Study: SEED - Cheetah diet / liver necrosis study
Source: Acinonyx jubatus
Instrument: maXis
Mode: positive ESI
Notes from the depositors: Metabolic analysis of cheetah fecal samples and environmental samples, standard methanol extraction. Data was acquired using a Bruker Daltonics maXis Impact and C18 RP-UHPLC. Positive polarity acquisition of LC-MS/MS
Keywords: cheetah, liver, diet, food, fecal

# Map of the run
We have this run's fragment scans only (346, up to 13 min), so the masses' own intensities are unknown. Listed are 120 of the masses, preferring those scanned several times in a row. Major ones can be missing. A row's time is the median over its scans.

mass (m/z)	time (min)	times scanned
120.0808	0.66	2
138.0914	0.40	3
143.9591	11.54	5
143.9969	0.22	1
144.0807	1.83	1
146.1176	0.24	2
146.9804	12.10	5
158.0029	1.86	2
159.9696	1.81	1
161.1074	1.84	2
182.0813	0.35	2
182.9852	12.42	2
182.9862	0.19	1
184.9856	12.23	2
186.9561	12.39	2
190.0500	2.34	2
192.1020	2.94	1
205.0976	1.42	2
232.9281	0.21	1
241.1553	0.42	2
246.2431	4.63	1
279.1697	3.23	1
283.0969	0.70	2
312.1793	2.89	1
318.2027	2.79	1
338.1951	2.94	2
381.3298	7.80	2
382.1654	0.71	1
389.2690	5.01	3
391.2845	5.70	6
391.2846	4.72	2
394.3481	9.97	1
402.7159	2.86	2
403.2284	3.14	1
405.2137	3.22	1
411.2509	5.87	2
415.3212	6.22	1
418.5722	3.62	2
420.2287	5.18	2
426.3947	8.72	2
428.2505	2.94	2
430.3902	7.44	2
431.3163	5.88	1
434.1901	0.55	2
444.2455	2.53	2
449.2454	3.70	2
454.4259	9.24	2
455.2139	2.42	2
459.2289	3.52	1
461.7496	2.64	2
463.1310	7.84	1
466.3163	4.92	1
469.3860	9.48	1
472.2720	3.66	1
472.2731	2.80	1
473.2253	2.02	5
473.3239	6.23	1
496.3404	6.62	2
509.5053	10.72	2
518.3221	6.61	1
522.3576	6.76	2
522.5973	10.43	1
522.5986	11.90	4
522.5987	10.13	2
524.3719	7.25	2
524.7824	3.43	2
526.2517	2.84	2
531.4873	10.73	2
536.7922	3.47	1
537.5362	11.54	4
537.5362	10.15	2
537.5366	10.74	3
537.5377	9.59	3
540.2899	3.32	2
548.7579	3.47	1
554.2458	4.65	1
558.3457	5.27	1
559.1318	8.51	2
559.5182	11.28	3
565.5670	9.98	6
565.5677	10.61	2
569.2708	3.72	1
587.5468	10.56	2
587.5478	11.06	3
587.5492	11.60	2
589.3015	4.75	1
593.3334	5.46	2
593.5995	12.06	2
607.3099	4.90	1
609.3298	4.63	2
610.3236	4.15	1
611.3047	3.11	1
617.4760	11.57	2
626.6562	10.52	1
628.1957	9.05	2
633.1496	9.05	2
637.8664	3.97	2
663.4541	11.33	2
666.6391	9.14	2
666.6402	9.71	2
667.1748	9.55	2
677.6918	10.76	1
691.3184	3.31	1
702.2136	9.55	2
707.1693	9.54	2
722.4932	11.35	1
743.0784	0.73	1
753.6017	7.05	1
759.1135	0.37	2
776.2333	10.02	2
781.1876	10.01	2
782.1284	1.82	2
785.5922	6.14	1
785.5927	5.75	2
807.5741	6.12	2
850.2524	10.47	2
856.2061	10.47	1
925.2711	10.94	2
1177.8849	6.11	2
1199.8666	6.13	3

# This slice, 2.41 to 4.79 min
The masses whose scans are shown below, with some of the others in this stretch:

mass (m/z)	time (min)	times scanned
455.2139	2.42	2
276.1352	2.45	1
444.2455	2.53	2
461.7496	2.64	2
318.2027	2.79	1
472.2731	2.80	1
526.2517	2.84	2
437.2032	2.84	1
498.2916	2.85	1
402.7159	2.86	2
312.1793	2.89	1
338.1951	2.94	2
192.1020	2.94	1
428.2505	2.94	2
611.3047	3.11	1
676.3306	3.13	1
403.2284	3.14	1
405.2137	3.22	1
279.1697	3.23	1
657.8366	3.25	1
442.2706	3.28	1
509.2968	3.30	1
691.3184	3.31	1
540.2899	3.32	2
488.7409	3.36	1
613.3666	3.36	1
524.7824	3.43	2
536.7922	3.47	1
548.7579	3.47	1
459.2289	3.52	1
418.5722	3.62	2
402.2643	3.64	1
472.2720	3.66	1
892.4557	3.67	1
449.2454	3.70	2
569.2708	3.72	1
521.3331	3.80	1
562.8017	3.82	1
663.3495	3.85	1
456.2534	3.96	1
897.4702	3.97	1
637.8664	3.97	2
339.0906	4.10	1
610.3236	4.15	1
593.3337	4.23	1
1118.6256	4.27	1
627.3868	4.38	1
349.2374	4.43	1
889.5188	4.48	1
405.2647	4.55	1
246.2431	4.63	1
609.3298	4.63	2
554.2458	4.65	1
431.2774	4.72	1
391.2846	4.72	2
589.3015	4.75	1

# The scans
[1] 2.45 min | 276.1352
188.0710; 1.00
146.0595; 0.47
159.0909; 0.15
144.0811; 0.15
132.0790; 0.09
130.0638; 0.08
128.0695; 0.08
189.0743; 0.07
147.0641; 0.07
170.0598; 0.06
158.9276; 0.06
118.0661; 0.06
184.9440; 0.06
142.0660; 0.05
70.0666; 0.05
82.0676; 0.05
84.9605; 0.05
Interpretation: Ion C14H18N3O3+, likely [M+H]+ of C14H17N3O3; structure open. Confidence 0.99. Likely class: Carboxylic acids and derivatives.
Structure candidates for C14H17N3O3 [M+H]+, most likely first:
0.54 Alanyl-tryptophan, CC(N)C(=O)NC(Cc1c[nH]c2ccccc12)C(=O)O
0.46 something else

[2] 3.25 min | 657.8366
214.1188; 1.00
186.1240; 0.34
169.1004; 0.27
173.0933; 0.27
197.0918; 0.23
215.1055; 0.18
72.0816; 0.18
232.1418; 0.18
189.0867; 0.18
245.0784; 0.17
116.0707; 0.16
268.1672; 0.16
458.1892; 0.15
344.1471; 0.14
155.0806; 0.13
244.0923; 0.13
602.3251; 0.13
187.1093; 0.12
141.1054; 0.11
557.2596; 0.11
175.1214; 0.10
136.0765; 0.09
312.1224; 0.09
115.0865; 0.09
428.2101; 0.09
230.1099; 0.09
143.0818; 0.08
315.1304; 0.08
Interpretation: Fragments with one fitting formula: 143.0818 C6H11N2O2+, 136.0765 C8H10NO+, 116.0707 C5H10NO2+, 115.0865 C5H11N2O+.

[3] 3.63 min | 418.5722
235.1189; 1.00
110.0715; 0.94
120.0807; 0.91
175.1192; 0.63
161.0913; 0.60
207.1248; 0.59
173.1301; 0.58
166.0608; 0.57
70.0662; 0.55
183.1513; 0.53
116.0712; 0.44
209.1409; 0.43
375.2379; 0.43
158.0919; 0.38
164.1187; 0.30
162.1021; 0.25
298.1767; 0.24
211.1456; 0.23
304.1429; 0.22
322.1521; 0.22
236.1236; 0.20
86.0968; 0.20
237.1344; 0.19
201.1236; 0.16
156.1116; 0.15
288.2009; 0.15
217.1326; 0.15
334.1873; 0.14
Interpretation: Fragments with one fitting formula: 162.1021 C9H12N3+, 158.0919 C6H12N3O2+, 120.0807 C8H10N+, 116.0712 C5H10NO2+, 110.0715 C5H8N3+. Often a marker: 120.0807 (phenylalanine immonium), 110.0715 (histidine immonium); isomers are possible.

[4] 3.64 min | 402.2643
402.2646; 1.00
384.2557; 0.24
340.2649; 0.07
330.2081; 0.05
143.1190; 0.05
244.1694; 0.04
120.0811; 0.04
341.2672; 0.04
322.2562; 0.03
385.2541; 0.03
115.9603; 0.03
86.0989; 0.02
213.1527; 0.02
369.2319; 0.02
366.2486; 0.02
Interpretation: Ion formula probably C24H36NO4+. This scan alone may not settle the call.

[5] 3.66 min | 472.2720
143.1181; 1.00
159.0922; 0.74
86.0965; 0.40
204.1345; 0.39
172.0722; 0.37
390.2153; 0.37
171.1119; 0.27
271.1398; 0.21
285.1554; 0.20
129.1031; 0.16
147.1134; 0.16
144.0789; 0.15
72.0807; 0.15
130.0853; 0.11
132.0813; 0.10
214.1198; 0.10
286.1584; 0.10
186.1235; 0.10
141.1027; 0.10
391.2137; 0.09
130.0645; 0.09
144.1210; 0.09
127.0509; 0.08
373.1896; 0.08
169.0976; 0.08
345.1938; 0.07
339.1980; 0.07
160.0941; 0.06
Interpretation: Fragments with one fitting formula: 159.0922 C10H11N2+, 147.1134 C6H15N2O2+, 143.1181 C7H15N2O+, 129.1031 C6H13N2O+, 86.0965 C5H12N+. Often a marker: 159.0922 (tryptophan immonium), 86.0965 (leucine or isoleucine immonium); isomers are possible.

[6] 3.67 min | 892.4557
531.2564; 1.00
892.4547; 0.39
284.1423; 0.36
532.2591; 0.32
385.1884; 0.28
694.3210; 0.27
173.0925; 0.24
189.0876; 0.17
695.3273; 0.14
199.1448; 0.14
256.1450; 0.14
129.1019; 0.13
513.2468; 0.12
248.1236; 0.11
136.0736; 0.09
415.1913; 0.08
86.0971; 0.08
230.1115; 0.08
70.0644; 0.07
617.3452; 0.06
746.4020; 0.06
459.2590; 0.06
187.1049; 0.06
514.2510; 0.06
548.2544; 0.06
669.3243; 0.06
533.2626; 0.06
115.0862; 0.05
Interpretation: Tentatively CC(C)C(N)C(=O)NC(C(=O)NC(Cc1ccc(O)cc1)C(=O)N1CCCC1C(=O)NC(Cc1c[nH]c2ccccc12)C(=O)NC(C(=O)NC(CCC(N)=O)C(=O)O)C(C)O)C(C)C or a related isomer (C44H61N9O11, [M+H]+). Confidence 0.68. Likely class: Polypeptides.

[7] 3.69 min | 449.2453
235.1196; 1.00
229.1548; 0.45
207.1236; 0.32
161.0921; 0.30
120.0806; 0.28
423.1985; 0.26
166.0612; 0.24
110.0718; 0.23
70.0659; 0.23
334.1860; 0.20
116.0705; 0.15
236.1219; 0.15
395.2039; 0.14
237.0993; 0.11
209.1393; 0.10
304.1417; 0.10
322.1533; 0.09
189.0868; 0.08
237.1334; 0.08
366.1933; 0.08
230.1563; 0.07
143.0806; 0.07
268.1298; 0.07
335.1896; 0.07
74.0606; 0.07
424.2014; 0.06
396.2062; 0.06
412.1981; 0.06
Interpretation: Reads as magnesium adduct ion (MgC17H37N4O8+). Confidence 0.81.

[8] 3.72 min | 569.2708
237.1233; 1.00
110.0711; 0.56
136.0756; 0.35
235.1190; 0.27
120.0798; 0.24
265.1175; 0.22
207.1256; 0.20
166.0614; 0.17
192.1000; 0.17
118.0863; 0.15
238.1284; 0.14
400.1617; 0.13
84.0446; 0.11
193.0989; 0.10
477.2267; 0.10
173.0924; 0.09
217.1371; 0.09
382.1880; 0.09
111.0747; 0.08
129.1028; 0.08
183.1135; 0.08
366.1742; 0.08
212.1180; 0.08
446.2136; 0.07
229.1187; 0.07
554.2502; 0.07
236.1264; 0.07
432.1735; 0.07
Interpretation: Fragments with one fitting formula: 173.0924 C7H13N2O3+, 136.0756 C8H10NO+, 118.0863 C5H12NO2+, 110.0711 C5H8N3+, 84.0446 C4H6NO+. Often a marker: 136.0756 (tyrosine immonium), 110.0711 (histidine immonium); isomers are possible.

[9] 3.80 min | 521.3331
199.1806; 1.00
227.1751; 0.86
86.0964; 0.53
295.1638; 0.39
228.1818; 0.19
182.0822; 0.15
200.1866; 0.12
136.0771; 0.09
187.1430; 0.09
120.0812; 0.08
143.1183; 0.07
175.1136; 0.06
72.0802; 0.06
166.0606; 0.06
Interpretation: Ion C27H45N4O6+, likely [M+H]+ of C27H44N4O6; structure open. Confidence 0.99.

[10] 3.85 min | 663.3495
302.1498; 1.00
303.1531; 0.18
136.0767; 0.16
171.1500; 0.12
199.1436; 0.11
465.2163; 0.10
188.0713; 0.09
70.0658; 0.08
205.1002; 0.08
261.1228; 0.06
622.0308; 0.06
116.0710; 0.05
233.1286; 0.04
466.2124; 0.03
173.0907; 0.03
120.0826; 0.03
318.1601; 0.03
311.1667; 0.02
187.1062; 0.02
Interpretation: [M+H]+ of C35H46N6O7; probably Tynorphin, CC(C)C(N)C(=O)NC(C(=O)NC(Cc1ccc(O)cc1)C(=O)N1CCCC1C(=O)NC(Cc1c[nH]c2ccccc12)C(=O)O)C(C)C or a near isomer. Confidence 0.75. Likely class: Polypeptides.

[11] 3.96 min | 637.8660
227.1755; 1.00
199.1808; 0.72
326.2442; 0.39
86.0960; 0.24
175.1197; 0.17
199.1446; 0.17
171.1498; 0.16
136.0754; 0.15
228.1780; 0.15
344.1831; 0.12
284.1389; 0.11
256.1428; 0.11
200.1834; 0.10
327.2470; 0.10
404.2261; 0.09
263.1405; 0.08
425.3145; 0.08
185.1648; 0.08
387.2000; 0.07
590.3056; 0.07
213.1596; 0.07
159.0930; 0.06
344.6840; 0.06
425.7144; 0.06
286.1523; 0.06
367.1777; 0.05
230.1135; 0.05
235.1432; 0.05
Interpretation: Fragments with one fitting formula: 171.1498 C9H19N2O+, 86.0960 C5H12N+. Often a marker: 86.0960 (leucine or isoleucine immonium); isomers are possible.

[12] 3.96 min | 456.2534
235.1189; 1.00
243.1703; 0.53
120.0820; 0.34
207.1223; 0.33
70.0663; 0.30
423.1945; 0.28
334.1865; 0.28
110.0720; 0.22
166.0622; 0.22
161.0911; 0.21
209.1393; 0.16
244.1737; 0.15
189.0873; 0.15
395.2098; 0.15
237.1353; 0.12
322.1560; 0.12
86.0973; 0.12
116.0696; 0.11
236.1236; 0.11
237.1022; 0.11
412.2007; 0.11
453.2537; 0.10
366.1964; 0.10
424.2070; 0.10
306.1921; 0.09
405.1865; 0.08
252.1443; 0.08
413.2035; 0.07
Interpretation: Unassigned.

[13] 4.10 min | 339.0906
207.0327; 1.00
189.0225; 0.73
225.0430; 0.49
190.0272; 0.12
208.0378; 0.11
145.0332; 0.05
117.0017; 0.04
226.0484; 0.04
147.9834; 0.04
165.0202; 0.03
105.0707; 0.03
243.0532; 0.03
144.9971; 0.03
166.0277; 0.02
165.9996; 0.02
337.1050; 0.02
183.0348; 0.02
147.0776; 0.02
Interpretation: Likely siloxane background ion. Confidence 0.95.

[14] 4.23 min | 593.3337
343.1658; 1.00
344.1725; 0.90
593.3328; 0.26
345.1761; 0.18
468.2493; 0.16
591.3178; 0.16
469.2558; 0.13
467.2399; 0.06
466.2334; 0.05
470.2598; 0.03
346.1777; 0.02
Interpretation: Fragment formulas: 468.2493 C26H34N3O5+, 466.2334 C26H32N3O5+, 343.1658 C19H23N2O4+. Ion C33H45N4O6+, likely [M+H]+ of C33H44N4O6; structure open. Confidence 0.88.
Structure candidates for C33H44N4O6 [M+H]+, most likely first:
0.12 CCC1=C(C)C(=O)NC1CC1=NC(=Cc2[nH]c(CC3NC(=O)C(CC)C3C)c(C)c2CCC(=O)O)C(CCC(=O)O)=C1C (in silico)
0.04 CCC=C(C)C(Cc1[nH]c(C=C2N=C(CC3NC(=O)C(C)=C3CC)C(C)=C2CCC(=O)O)c(CCC(=O)O)c1C)NC=O
0.84 something else

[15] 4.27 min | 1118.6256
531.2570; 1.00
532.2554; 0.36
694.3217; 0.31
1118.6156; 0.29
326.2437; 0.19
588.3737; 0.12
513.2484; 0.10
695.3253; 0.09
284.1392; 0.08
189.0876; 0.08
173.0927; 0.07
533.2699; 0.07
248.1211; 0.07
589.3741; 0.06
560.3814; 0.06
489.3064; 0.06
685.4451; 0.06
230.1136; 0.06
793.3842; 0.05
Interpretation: Peaks explained: 326.2437 C17H32N3O3+, 284.1392 C16H18N3O2+, 230.1136 C9H16N3O4+, 173.0927 C7H13N2O3+. Ion formula probably C56H84N11O13+. Some main peaks are unassigned, so the spectrum may be mixed.

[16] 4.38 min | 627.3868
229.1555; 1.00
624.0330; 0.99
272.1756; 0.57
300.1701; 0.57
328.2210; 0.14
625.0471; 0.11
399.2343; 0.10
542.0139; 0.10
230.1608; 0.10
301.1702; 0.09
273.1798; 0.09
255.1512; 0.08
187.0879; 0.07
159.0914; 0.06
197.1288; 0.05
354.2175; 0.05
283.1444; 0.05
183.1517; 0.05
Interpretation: Ion C33H51N6O6+, likely [M+H]+ of C33H50N6O6; structure open. Confidence 0.99. Likely class: Polypeptides.

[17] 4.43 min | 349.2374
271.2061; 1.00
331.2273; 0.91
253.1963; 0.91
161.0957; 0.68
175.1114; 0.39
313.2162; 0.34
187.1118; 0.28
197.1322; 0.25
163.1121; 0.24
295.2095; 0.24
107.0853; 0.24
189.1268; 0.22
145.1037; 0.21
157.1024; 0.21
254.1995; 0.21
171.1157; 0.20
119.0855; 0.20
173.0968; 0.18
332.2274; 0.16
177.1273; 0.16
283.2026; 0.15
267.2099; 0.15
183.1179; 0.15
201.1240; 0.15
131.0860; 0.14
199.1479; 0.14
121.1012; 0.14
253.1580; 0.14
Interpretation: Neutral losses: H2O to 331.2273, 2 H2O to 313.2162. Assigned ions: 331.2273 C21H31O3+, 313.2162 C21H29O2+, 271.2061 C19H27O+, 253.1963 C19H25+, 175.1114 C12H15O+, 161.0957 C11H13O+. [M+H]+ of C21H32O4; best candidate, uncertain: Alfadolone, CC12CC(=O)C3C(CCC4CC(O)CCC43C)C1CCC2C(=O)CO. Confidence 0.51. Likely class: Steroids and steroid derivatives.
Structure candidates for C21H32O4 [M+H]+, most likely first:
0.51 Alfadolone, CC12CC(=O)C3C(CCC4CC(O)CCC43C)C1CCC2C(=O)CO
0.19 CC(=O)C1(O)CCC2C3CCC4CC(O)CCC4(C)C3C(=O)CC21C
0.05 CC12CCC3C(CCC4=CC(=O)CC(O)C43C)C1CCC2C(O)CO
0.03 CC(=O)C1CCC2C3CCC4CC(O)C(O)CC4(C)C3C(=O)CC12C
0.22 something else

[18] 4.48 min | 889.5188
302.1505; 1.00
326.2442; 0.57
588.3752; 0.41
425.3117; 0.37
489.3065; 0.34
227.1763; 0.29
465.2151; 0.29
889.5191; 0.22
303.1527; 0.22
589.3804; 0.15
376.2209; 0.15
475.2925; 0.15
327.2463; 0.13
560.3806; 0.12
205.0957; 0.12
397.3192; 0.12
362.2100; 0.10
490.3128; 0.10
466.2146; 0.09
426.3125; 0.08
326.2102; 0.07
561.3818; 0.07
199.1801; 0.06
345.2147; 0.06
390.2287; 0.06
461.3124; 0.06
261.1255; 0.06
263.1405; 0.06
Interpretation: Tentatively CC(C)CC(N)C(=O)NC(CC(C)C)C(=O)NC(C(=O)NC(C(=O)NC(Cc1ccc(O)cc1)C(=O)N1CCCC1C(=O)NC(Cc1c[nH]c2ccccc12)C(=O)O)C(C)C)C(C)C or a related isomer (C47H68N8O9, [M+H]+). Confidence 0.66.

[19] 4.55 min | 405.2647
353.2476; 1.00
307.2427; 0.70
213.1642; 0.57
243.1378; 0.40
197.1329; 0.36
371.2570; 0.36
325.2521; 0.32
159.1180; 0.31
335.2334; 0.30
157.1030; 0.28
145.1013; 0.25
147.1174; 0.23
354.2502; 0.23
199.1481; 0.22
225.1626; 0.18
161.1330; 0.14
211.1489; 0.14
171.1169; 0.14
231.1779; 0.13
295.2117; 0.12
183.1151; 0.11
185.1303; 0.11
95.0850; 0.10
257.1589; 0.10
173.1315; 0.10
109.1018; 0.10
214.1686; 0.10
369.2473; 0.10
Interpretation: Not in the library, but it fragments like a known compound (C#CC(C)OC(=O)CCC(C)C1CCC2C3C(O)CC4CC(O)CCC4(C)C3CC(=O)C12C) offset by -54.0470 = -C4H6. That gives C24H36O5 ([M+H]+). Treat the relationship as a lead only.

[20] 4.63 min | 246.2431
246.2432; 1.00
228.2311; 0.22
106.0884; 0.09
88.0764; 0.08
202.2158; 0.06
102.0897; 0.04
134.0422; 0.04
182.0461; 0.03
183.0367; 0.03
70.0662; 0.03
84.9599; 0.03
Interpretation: The ion is C14H32NO2+. This scan alone may not settle the call.

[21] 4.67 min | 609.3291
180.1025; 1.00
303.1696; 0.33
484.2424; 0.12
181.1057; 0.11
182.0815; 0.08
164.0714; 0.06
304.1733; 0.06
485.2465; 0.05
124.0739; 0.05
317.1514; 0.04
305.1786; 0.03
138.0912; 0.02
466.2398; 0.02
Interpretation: Ion C33H45N4O7+, likely [M+H]+ of C33H44N4O7; structure open. Confidence 0.87. Likely class: Tetrapyrroles and derivatives.

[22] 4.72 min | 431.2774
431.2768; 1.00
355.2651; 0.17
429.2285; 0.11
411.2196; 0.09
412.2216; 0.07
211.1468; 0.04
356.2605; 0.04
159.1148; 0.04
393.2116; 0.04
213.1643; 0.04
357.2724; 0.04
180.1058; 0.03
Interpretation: The ion is C24H40NaO5+.

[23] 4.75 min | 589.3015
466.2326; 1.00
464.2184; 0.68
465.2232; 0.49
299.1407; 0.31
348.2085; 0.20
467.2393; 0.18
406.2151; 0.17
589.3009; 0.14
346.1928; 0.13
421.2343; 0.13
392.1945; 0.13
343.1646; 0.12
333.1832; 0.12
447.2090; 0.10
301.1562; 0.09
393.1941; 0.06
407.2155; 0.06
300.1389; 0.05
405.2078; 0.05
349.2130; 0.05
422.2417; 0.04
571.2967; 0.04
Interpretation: Ion C33H41N4O6+, likely [M+H]+ of C33H40N4O6; structure open. Confidence 0.87. Likely class: Tetrapyrroles and derivatives.
Structure candidates for C33H40N4O6 [M+H]+, most likely first:
0.13 CC=C1C(=CC2=NC(=Cc3[nH]c(CC4NC(=O)C(CC)=C4C)c(C)c3CCC(=O)O)C(CCC(=O)O)=C2C)NC(=O)C1C (in silico)
0.87 something else

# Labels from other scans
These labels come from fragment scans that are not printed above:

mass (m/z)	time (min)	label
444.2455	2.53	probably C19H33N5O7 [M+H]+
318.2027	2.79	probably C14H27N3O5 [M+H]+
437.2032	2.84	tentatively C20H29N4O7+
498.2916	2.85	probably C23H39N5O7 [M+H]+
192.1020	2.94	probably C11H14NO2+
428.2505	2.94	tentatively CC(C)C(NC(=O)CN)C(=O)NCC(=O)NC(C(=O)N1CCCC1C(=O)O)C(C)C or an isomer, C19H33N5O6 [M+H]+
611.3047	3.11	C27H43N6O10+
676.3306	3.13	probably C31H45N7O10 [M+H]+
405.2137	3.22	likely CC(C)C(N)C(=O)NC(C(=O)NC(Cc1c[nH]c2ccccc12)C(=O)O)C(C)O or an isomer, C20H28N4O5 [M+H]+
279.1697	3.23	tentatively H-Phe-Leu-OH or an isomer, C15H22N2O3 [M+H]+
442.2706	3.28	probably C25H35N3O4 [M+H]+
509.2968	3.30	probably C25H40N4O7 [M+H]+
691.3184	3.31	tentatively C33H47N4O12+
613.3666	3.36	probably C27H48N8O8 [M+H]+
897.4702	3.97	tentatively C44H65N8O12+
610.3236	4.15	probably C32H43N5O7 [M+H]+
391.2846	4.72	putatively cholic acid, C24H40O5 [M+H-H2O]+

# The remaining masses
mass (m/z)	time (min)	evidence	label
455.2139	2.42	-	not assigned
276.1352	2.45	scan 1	probably C14H17N3O3 [M+H]+
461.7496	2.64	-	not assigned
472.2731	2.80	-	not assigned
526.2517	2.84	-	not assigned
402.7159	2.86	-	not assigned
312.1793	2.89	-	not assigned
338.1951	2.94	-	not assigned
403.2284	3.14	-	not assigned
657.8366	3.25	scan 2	not assigned
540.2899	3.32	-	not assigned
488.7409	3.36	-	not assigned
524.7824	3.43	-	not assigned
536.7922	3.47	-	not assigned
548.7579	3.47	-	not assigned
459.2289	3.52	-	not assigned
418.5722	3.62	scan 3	not assigned
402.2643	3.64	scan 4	tentatively C24H36NO4+
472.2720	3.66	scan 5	not assigned
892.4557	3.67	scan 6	tentatively CC(C)C(N)C(=O)NC(C(=O)NC(Cc1ccc(O)cc1)C(=O)N1CCCC1C(=O)NC(Cc1c[nH]c2ccccc12)C(=O)NC(C(=O)NC(CCC(N)=O)C(=O)O)C(C)O)C(C)C or an isomer, C44H61N9O11 [M+H]+
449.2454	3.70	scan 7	probably a magnesium adduct ion
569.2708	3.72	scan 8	not assigned
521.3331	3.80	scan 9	probably C27H44N4O6 [M+H]+
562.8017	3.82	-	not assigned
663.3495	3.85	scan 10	likely Tynorphin or an isomer, C35H46N6O7 [M+H]+
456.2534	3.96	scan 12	not assigned
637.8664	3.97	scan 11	not assigned
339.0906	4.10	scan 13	probably a siloxane background ion
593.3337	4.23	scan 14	probably C33H44N4O6 [M+H]+
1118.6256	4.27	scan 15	tentatively C56H84N11O13+ (the spectrum may be mixed)
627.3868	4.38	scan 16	probably C33H50N6O6 [M+H]+
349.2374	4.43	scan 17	tentatively Alfadolone, C21H32O4 [M+H]+
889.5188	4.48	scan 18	tentatively CC(C)CC(N)C(=O)NC(CC(C)C)C(=O)NC(C(=O)NC(C(=O)NC(Cc1ccc(O)cc1)C(=O)N1CCCC1C(=O)NC(Cc1c[nH]c2ccccc12)C(=O)O)C(C)C)C(C)C or an isomer, C47H68N8O9 [M+H]+
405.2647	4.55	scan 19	probably C24H36O5 [M+H]+
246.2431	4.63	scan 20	probably C14H32NO2+
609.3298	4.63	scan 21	probably C33H44N4O7 [M+H]+
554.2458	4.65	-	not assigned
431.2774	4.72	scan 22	probably C24H40NaO5+
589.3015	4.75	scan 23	probably C33H40N4O6 [M+H]+